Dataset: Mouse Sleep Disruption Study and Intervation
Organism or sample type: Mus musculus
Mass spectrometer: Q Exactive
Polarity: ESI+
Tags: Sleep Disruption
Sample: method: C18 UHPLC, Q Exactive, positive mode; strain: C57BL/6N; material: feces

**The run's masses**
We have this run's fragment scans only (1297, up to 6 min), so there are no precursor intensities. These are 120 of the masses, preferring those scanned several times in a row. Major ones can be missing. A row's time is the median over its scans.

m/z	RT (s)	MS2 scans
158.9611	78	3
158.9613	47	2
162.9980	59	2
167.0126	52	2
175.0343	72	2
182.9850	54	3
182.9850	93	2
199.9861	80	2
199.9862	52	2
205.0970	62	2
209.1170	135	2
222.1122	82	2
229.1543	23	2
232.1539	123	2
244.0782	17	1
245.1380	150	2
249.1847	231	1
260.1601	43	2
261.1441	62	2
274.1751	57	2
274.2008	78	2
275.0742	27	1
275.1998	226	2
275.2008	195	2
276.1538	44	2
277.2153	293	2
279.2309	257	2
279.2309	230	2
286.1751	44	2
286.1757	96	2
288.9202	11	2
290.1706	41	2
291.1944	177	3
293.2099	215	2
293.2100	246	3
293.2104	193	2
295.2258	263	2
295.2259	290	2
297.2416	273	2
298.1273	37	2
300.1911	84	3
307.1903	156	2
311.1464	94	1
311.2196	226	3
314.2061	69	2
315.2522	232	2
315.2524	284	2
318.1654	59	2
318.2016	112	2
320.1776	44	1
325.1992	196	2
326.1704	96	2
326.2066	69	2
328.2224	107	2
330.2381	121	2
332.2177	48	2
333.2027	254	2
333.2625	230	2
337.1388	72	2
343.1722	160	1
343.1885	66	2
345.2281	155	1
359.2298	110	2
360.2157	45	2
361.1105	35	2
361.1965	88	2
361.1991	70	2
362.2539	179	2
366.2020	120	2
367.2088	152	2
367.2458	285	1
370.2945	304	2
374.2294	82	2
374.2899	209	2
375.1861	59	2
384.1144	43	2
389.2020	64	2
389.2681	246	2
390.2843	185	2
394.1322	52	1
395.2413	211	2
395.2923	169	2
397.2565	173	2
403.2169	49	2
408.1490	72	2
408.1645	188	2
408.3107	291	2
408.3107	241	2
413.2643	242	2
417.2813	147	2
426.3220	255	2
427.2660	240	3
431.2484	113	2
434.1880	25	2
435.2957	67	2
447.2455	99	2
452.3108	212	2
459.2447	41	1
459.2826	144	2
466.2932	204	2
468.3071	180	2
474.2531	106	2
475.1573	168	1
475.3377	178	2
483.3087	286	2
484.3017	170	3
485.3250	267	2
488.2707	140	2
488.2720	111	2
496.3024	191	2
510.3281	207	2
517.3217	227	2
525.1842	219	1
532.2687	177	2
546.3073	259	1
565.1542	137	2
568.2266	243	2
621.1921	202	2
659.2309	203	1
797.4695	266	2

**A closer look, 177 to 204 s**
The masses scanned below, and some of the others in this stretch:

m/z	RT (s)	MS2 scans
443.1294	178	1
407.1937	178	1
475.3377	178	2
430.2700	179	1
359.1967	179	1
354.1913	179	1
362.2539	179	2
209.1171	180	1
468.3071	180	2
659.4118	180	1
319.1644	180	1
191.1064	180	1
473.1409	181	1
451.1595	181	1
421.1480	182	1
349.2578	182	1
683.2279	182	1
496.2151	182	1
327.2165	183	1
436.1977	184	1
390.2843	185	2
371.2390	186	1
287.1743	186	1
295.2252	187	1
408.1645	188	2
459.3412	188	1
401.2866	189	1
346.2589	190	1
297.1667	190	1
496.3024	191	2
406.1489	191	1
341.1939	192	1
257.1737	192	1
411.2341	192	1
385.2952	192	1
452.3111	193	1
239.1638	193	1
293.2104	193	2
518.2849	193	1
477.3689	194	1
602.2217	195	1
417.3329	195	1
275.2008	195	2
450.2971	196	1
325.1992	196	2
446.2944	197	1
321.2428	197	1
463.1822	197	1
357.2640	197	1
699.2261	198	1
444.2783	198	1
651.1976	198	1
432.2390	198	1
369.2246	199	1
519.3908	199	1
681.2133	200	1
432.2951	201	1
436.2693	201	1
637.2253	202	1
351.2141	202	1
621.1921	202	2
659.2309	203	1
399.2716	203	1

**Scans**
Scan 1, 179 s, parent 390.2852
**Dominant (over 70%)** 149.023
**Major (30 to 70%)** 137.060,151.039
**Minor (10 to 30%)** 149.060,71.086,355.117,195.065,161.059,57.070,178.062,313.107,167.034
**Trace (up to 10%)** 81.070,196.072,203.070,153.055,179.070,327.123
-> The ion is C20H40NO6+. This ion alone may not settle the call. Confidence 0.90.
Peaks:
195.065: C10H11O4+
179.070: C10H11O3+
178.062: C10H10O3+•
167.034: C8H7O4+
161.059: C10H9O2+
153.055: C8H9O3+
151.039: C8H7O3+
149.060: C9H9O2+
149.023: C8H5O3+
137.060: C8H9O2+
81.070: C6H9+
71.086: C5H11+
57.070: C4H9+

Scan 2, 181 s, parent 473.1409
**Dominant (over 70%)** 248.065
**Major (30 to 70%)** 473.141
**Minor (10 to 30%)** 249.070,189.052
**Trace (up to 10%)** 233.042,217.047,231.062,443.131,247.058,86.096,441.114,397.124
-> The ion is C22H26NaO10+. Confidence 0.99.
Peaks:
473.141: C22H26NaO10+ (precursor)
248.065: C11H13NaO5+•
233.042: C10H10NaO5+
189.052: C9H10NaO3+

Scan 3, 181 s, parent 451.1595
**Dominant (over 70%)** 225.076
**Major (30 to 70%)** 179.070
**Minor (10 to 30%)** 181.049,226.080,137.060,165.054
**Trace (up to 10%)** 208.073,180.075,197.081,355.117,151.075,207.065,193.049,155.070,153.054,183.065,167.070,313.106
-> C22H27O10+; most likely C22H26O10 as [M+H]+. No structure assigned. Confidence 0.74.
Peaks:
225.076: C11H13O5+
197.081: C10H13O4+
181.049: C9H9O4+
179.070: C10H11O3+
165.054: C9H9O3+
137.060: C8H9O2+
Chance of each structure for C22H26O10 [M+H]+:
COc1cc(C(=O)C(CO)Oc2c(OC)cc(C(=O)CCO)cc2OC)cc(OC)c1O (in silico) 0.12
COc1cc(C(=O)CC(O)Oc2c(OC)cc(C(=O)CCO)cc2OC)cc(OC)c1O 0.03
something else 0.85

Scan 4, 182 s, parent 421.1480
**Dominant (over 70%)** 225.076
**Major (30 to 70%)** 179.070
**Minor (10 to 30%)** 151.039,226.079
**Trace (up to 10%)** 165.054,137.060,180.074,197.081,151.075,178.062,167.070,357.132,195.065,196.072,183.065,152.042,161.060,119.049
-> The ion is C21H25O9+. Confidence 0.99.
Peaks:
225.076: C11H13O5+
197.081: C10H13O4+
179.070: C10H11O3+
165.054: C9H9O3+
151.039: C8H7O3+
137.060: C8H9O2+

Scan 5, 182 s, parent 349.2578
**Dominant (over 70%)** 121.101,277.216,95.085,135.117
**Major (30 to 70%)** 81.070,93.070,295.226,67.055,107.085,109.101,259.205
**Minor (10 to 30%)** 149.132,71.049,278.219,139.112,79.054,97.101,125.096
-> Level 3: related to FA 18:1;O2, with +H2O2 (+34.0055 Da). Ion C18H37O6+, neutral C18H36O6. The link is tentative.
Peaks:
295.226: C18H31O3+ (loss of 3 H2O)
149.132: C11H17+
139.112: C9H15O+
135.117: C10H15+
125.096: C8H13O+
121.101: C9H13+
109.101: C8H13+
107.085: C8H11+
97.101: C7H13+
95.085: C7H11+
93.070: C7H9+
81.070: C6H9+
79.054: C6H7+
71.049: C4H7O+
67.055: C5H7+

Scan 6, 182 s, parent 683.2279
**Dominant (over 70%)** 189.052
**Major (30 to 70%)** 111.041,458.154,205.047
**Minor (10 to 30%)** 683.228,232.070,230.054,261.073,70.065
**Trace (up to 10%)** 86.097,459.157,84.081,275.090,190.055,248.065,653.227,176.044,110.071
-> Low-mass fragments fit 86.097 C5H12N+, 84.081 C5H10N+, 70.065 C4H8N+.

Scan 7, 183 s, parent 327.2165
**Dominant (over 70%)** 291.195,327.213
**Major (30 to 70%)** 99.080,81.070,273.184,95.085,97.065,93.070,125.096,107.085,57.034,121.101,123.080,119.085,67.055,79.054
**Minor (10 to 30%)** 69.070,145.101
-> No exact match. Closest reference: FA 18:2;O3 ([M+H-H2O]+ 311.2217), shifted by +15.9949 (+O). Ion formula C18H31O5+. The link is tentative.
Peaks:
327.213: C18H31O5+ (precursor)
291.195: C18H27O3+ (loss of 2 H2O)
273.184: C18H25O2+ (loss of 3 H2O)
145.101: C11H13+
125.096: C8H13O+
123.080: C8H11O+
121.101: C9H13+
119.085: C9H11+
107.085: C8H11+
99.080: C6H11O+
97.065: C6H9O+
95.085: C7H11+
93.070: C7H9+
81.070: C6H9+
79.054: C6H7+
69.070: C5H9+
67.055: C5H7+

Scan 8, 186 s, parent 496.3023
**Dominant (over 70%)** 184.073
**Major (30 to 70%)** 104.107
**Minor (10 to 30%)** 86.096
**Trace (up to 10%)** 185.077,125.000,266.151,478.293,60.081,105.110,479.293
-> Lipid PC 15:0 (C23H46NO8P, [M+H]+); chains and positions are not fixed. Confidence 0.94.
Peaks:
184.073: C5H15NO4P+
125.000: C2H6O4P+
104.107: C5H14NO+
86.096: C5H12N+

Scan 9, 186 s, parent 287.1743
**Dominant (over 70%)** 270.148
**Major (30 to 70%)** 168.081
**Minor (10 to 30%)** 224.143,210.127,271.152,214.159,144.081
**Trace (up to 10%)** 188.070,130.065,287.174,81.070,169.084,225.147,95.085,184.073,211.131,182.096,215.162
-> The ion is C17H23N2O2+. Confidence 0.99.
Peaks:
287.174: C17H23N2O2+ (precursor)
270.148: C17H20NO2+ (loss of NH3)
224.143: C16H18N+ (loss of CH5NO2)
214.159: C15H20N+ (loss of C2H3NO2)
210.127: C15H16N+ (loss of C2H7NO2)
188.070: C11H10NO2+ (loss of C6H13N)
182.096: C13H12N+
168.081: C12H10N+
144.081: C10H10N+
130.065: C9H8N+
95.085: C7H11+
81.070: C6H9+
Chance of each structure for C17H22N2O2 [M+H]+:
CCCCCC1NC(C(=O)O)Cc2c1[nH]c1ccccc21 0.10
something else 0.90

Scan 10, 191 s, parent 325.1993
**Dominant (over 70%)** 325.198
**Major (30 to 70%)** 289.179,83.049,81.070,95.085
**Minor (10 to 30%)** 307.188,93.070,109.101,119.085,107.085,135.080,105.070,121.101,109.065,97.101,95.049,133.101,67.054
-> The ion is C18H29O5+. Confidence 1.00.
Peaks:
325.198: C18H29O5+ (precursor)
307.188: C18H27O4+ (loss of H2O)
289.179: C18H25O3+ (loss of 2 H2O)
135.080: C9H11O+
133.101: C10H13+
121.101: C9H13+
119.085: C9H11+
109.101: C8H13+
109.065: C7H9O+
107.085: C8H11+
105.070: C8H9+
97.101: C7H13+
95.085: C7H11+
95.049: C6H7O+
93.070: C7H9+
83.049: C5H7O+
81.070: C6H9+
67.054: C5H7+

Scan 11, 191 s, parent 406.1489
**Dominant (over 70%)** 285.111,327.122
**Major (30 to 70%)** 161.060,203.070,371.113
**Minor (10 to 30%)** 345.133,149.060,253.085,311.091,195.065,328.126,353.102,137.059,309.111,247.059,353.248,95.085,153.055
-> C20H24NO8+; most likely C20H20O8 as [M+NH4]+. No structure assigned. Confidence 0.95.
Peaks:
371.113: C20H19O7+ (loss of H2O + NH3)
353.102: C20H17O6+ (loss of 2 H2O + NH3)
345.133: C19H21O6+ (loss of CH3NO2)
327.122: C19H19O5+ (loss of CH5NO3)
311.091: C18H15O5+
309.111: C19H17O4+
285.111: C17H17O4+
253.085: C16H13O3+
247.059: C13H11O5+
203.070: C12H11O3+
195.065: C10H11O4+
161.060: C10H9O2+
153.055: C8H9O3+
149.060: C9H9O2+
137.059: C8H9O2+
95.085: C7H11+
Chance of each structure for C20H20O8 [M+NH4]+:
COc1cc(C2Oc3c(OC)cc(CCC(=O)O)cc3C2C(=O)O)ccc1O (in silico) 0.09
COc1cc(C2C(C(=O)O)C(c3ccc(O)c(OC)c3)C2C(=O)O)ccc1O 0.06
something else 0.85

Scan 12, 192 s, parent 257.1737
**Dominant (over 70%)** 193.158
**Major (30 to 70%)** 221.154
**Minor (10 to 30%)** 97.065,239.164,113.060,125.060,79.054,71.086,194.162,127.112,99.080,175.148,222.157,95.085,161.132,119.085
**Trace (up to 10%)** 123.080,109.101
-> The ion is C14H25O4+. Confidence 1.00.
Peaks:
239.164: C14H23O3+ (loss of H2O)
221.154: C14H21O2+ (loss of 2 H2O)
193.158: C13H21O+ (loss of CH2O2 + H2O)
175.148: C13H19+
161.132: C12H17+
127.112: C8H15O+
125.060: C7H9O2+
123.080: C8H11O+
119.085: C9H11+
113.060: C6H9O2+
109.101: C8H13+
99.080: C6H11O+
97.065: C6H9O+
95.085: C7H11+
79.054: C6H7+
71.086: C5H11+

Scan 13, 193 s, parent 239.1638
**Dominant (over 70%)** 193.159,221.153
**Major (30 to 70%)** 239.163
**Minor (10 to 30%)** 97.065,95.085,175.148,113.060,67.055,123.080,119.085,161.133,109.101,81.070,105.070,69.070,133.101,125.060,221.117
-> The ion is C14H23O3+. Confidence 1.00.
Peaks:
239.163: C14H23O3+ (precursor)
221.153: C14H21O2+ (loss of H2O)
193.159: C13H21O+ (loss of CH2O2)
175.148: C13H19+ (loss of CH2O2 + H2O)
161.133: C12H17+ (loss of C2H6O3)
133.101: C10H13+
125.060: C7H9O2+
123.080: C8H11O+
119.085: C9H11+
113.060: C6H9O2+
109.101: C8H13+
105.070: C8H9+
97.065: C6H9O+
95.085: C7H11+
81.070: C6H9+
69.070: C5H9+
67.055: C5H7+

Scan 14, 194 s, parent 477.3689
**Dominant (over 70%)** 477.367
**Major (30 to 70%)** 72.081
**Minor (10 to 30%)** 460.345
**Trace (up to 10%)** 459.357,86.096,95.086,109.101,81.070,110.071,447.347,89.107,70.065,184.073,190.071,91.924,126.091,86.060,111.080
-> Ion formula probably C28H49N2O4+. Confidence 0.80.
Peaks:
477.367: C28H49N2O4+ (precursor)
460.345: C28H46NO4+ (loss of NH3)
459.357: C28H47N2O3+ (loss of H2O)
126.091: C7H12NO+
111.080: C7H11O+
109.101: C8H13+
95.086: C7H11+
89.107: C4H13N2+
86.096: C5H12N+
86.060: C4H8NO+
81.070: C6H9+
72.081: C4H10N+
70.065: C4H8N+

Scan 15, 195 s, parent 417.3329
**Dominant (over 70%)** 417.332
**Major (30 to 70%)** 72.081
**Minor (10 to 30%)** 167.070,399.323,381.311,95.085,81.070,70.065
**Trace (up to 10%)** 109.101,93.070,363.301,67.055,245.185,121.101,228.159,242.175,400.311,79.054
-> C22H45N2O5+; most likely C22H44N2O5 as [M+H]+. No structure assigned. Confidence 0.86.
Peaks:
417.332: C22H45N2O5+ (precursor)
399.323: C22H43N2O4+ (loss of H2O)
381.311: C22H41N2O3+ (loss of 2 H2O)
363.301: C22H39N2O2+ (loss of 3 H2O)
245.185: C12H25N2O3+
242.175: C13H24NO3+
228.159: C12H22NO3+
167.070: C9H11O3+
121.101: C9H13+
109.101: C8H13+
95.085: C7H11+
93.070: C7H9+
81.070: C6H9+
79.054: C6H7+
72.081: C4H10N+
70.065: C4H8N+
67.055: C5H7+

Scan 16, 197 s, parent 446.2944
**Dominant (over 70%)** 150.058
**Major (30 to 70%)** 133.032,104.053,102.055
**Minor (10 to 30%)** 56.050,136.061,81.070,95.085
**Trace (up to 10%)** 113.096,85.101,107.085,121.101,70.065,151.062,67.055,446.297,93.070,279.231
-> C23H44NO5S+; most likely C23H43NO5S as [M+H]+. No structure assigned. Confidence 0.81. Class: Carboxylic acids and derivatives. A better scan would help confirm this.
Peaks:
446.297: C23H44NO5S+ (precursor)
279.231: C18H31O2+
150.058: C5H12NO2S+
136.061: C4H10NO4+
133.032: C5H9O2S+
121.101: C9H13+
113.096: C7H13O+
107.085: C8H11+
104.053: C4H10NS+
102.055: C4H8NO2+
95.085: C7H11+
93.070: C7H9+
85.101: C6H13+
81.070: C6H9+
70.065: C4H8N+
67.055: C5H7+
56.050: C3H6N+

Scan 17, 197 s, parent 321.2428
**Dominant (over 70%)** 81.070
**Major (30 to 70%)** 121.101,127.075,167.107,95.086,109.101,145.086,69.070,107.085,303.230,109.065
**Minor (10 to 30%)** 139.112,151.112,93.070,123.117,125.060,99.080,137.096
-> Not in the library, but it fragments like FA 18:4 offset by +44.0262 = +C2H4O. Likely C20H32O3, observed as [M+H]+. The link is tentative.
Peaks:
303.230: C20H31O2+ (loss of H2O)
167.107: C10H15O2+
151.112: C10H15O+
139.112: C9H15O+
137.096: C9H13O+
127.075: C7H11O2+
125.060: C7H9O2+
123.117: C9H15+
121.101: C9H13+
109.101: C8H13+
109.065: C7H9O+
107.085: C8H11+
99.080: C6H11O+
95.086: C7H11+
93.070: C7H9+
81.070: C6H9+
69.070: C5H9+

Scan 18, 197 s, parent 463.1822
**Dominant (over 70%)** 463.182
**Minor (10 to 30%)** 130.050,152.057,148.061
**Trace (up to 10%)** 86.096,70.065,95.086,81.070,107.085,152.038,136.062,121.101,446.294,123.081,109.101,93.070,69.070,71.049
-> Tentatively Diferuloyl putrescine, COc1cc(C=CC(=O)NCCCCNC(=O)C=Cc2ccc(O)c(OC)c2)ccc1O (C24H28N2O6, [M+Na]+). A better scan would help confirm this. Confidence 0.53.
Peaks:
463.182: C24H28N2NaO6+ (precursor)
148.061: C5H10NO4+
130.050: C5H8NO3+
123.081: C8H11O+
121.101: C9H13+
109.101: C8H13+
107.085: C8H11+
95.086: C7H11+
93.070: C7H9+
86.096: C5H12N+
81.070: C6H9+
71.049: C4H7O+
70.065: C4H8N+
69.070: C5H9+
Chance of each structure for C24H28N2O6 [M+Na]+:
Diferuloyl putrescine, COc1cc(C=CC(=O)NCCCCNC(=O)C=Cc2ccc(O)c(OC)c2)ccc1O 0.53
COc1ccc(C=CC(=O)NCCCCNC(=O)C=Cc2ccc(OC)c(O)c2)cc1O 0.03
something else 0.44

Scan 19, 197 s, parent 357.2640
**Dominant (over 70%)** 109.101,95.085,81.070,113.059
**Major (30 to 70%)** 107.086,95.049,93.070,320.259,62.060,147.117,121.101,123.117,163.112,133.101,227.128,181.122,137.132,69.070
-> Ion formula probably C20H37O5+. Confidence 0.80.
Peaks:
227.128: C12H19O4+
181.122: C11H17O2+
163.112: C11H15O+
147.117: C11H15+
137.132: C10H17+
133.101: C10H13+
123.117: C9H15+
121.101: C9H13+
113.059: C6H9O2+
109.101: C8H13+
107.086: C8H11+
95.085: C7H11+
95.049: C6H7O+
93.070: C7H9+
81.070: C6H9+
69.070: C5H9+

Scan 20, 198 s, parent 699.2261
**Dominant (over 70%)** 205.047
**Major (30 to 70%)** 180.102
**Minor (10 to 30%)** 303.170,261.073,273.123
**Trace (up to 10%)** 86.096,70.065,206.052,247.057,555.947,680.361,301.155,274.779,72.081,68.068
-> Ion formula probably C33H40NaO15+. This ion alone may not settle the call. Confidence 0.72.
Peaks:
303.170: C20H24NaO+
273.123: C18H18NaO+
261.073: C12H14NaO5+
247.057: C11H12NaO5+
205.047: C9H10NaO4+

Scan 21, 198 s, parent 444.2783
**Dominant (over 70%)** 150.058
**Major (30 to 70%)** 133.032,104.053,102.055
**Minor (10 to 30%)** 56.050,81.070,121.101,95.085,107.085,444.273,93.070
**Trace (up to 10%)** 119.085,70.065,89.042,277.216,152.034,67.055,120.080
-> Low-mass fragments fit 121.101 C9H13+, 119.085 C9H11+, 107.085 C8H11+, 102.055 C4H8NO2+, 95.085 C7H11+, 93.070 C7H9+, 81.070 C6H9+, 70.065 C4H8N+, 56.050 C3H6N+. Formula candidates: C23H42NO5S+ 0.44.

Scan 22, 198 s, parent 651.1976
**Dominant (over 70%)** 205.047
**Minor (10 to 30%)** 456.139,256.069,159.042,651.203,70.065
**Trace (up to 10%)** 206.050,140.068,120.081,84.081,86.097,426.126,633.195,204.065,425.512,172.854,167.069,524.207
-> Low-mass fragments fit 120.081 C8H10N+, 84.081 C5H10N+, 70.065 C4H8N+.

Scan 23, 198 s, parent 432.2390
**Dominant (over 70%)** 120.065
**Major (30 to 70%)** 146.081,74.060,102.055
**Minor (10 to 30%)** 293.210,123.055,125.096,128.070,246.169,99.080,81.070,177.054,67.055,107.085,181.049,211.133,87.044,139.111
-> Ion formula probably C24H34NO6+. Confidence 0.55.
Peaks:
293.210: C18H29O3+
246.169: C12H24NO4+
211.133: C12H19O3+
181.049: C9H9O4+
177.054: C10H9O3+
146.081: C6H12NO3+
139.111: C9H15O+
128.070: C6H10NO2+
125.096: C8H13O+
120.065: C4H10NO3+
107.085: C8H11+
102.055: C4H8NO2+
99.080: C6H11O+
87.044: C4H7O2+
81.070: C6H9+
74.060: C3H8NO+
67.055: C5H7+

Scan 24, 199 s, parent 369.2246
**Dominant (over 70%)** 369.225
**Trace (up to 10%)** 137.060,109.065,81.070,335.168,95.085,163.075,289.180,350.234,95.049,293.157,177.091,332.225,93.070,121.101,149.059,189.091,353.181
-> Low-mass fragments fit 121.101 C9H13+, 95.085 C7H11+, 93.070 C7H9+, 81.070 C6H9+.

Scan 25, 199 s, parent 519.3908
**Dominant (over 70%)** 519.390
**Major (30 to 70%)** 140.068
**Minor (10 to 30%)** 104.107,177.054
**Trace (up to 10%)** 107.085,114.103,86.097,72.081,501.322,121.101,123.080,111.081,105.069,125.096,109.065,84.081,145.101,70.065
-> Low-mass fragments fit 145.101 C11H13+, 121.101 C9H13+, 107.085 C8H11+, 105.069 C8H9+, 104.107 C5H14NO+, 86.097 C5H12N+, 84.081 C5H10N+, 72.081 C4H10N+, 70.065 C4H8N+.

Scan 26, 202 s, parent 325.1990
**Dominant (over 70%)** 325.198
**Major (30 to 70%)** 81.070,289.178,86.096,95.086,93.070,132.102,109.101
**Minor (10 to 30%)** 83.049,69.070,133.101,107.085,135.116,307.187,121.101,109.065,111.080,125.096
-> Losses from the precursor: H2O to 307.187, 2 H2O to 289.178. Low-mass fragments fit 135.116 C10H15+, 133.101 C10H13+, 121.101 C9H13+, 109.101 C8H13+, 107.085 C8H11+, 95.086 C7H11+, 93.070 C7H9+, 86.096 C5H12N+, 81.070 C6H9+, 69.070 C5H9+.

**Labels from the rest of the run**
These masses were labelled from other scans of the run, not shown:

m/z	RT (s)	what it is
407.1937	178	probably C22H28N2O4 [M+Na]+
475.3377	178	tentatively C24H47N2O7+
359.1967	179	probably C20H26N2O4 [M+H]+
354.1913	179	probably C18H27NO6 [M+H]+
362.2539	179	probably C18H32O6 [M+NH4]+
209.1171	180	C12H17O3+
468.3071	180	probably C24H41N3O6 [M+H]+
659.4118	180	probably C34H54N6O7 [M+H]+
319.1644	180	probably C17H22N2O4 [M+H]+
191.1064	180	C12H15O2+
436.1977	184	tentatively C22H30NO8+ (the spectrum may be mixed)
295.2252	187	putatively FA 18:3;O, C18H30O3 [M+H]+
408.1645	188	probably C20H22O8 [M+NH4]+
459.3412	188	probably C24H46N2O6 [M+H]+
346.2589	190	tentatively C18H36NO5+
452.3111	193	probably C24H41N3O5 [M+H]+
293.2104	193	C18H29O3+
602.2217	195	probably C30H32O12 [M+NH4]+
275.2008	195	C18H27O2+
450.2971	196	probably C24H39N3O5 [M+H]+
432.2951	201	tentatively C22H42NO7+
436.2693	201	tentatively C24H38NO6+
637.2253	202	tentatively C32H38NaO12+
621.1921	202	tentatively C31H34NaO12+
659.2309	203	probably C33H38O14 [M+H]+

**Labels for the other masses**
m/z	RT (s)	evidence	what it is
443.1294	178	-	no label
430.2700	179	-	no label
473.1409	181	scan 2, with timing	probably [M+Na]+ of the molecule that gives 451.1595 (C22H26O10)
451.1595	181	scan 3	probably C22H26O10 [M+H]+
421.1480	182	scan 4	C21H25O9+
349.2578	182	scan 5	C18H37O6+
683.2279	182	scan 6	no label
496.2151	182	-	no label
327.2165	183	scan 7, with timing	probably [M+H-H2O]+ of the molecule that gives 362.2539 (C18H32O6)
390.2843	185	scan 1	probably C20H40NO6+
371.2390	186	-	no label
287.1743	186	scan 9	C17H23N2O2+
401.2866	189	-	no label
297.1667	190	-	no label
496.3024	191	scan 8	PC 15:0, C23H46NO8P [M+H]+
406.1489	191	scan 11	probably C20H20O8 [M+NH4]+
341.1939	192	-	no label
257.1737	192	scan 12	C14H25O4+
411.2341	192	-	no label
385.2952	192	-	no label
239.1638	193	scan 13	C14H23O3+
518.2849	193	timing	probably [M+Na]+ of the molecule that gives 496.3024 (PC 15:0)
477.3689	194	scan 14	tentatively C28H49N2O4+
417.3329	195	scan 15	probably C22H44N2O5 [M+H]+
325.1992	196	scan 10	C18H29O5+
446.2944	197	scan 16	probably C23H43NO5S [M+H]+
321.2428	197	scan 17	probably C20H32O3 [M+H]+
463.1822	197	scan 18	tentatively Diferuloyl putrescine, C24H28N2O6 [M+Na]+
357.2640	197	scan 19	tentatively C20H37O5+
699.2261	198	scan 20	tentatively C33H40NaO15+
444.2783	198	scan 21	no label
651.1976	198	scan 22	no label
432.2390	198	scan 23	tentatively C24H34NO6+
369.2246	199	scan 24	no label
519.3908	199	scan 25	no label
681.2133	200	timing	probably [M+Na]+ of the molecule that gives 659.2309 (C33H38O14)
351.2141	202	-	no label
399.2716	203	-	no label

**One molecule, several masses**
- At 179 s, 2 masses probably come from one molecule, C18H32O6: 362.2539 [M+NH4]+ and 327.2165 [M+H-H2O]+.
- At 181 s, 2 masses probably come from one molecule, C22H26O10: 451.1595 [M+H]+ and 473.1409 [M+Na]+.
- At 191 s, 2 masses probably come from one molecule, PC 15:0 (C23H46NO8P): 496.3024 [M+H]+ and 518.2849 [M+Na]+.
- At 203 s, 2 masses probably come from one molecule, C33H38O14: 659.2309 [M+H]+ and 681.2133 [M+Na]+.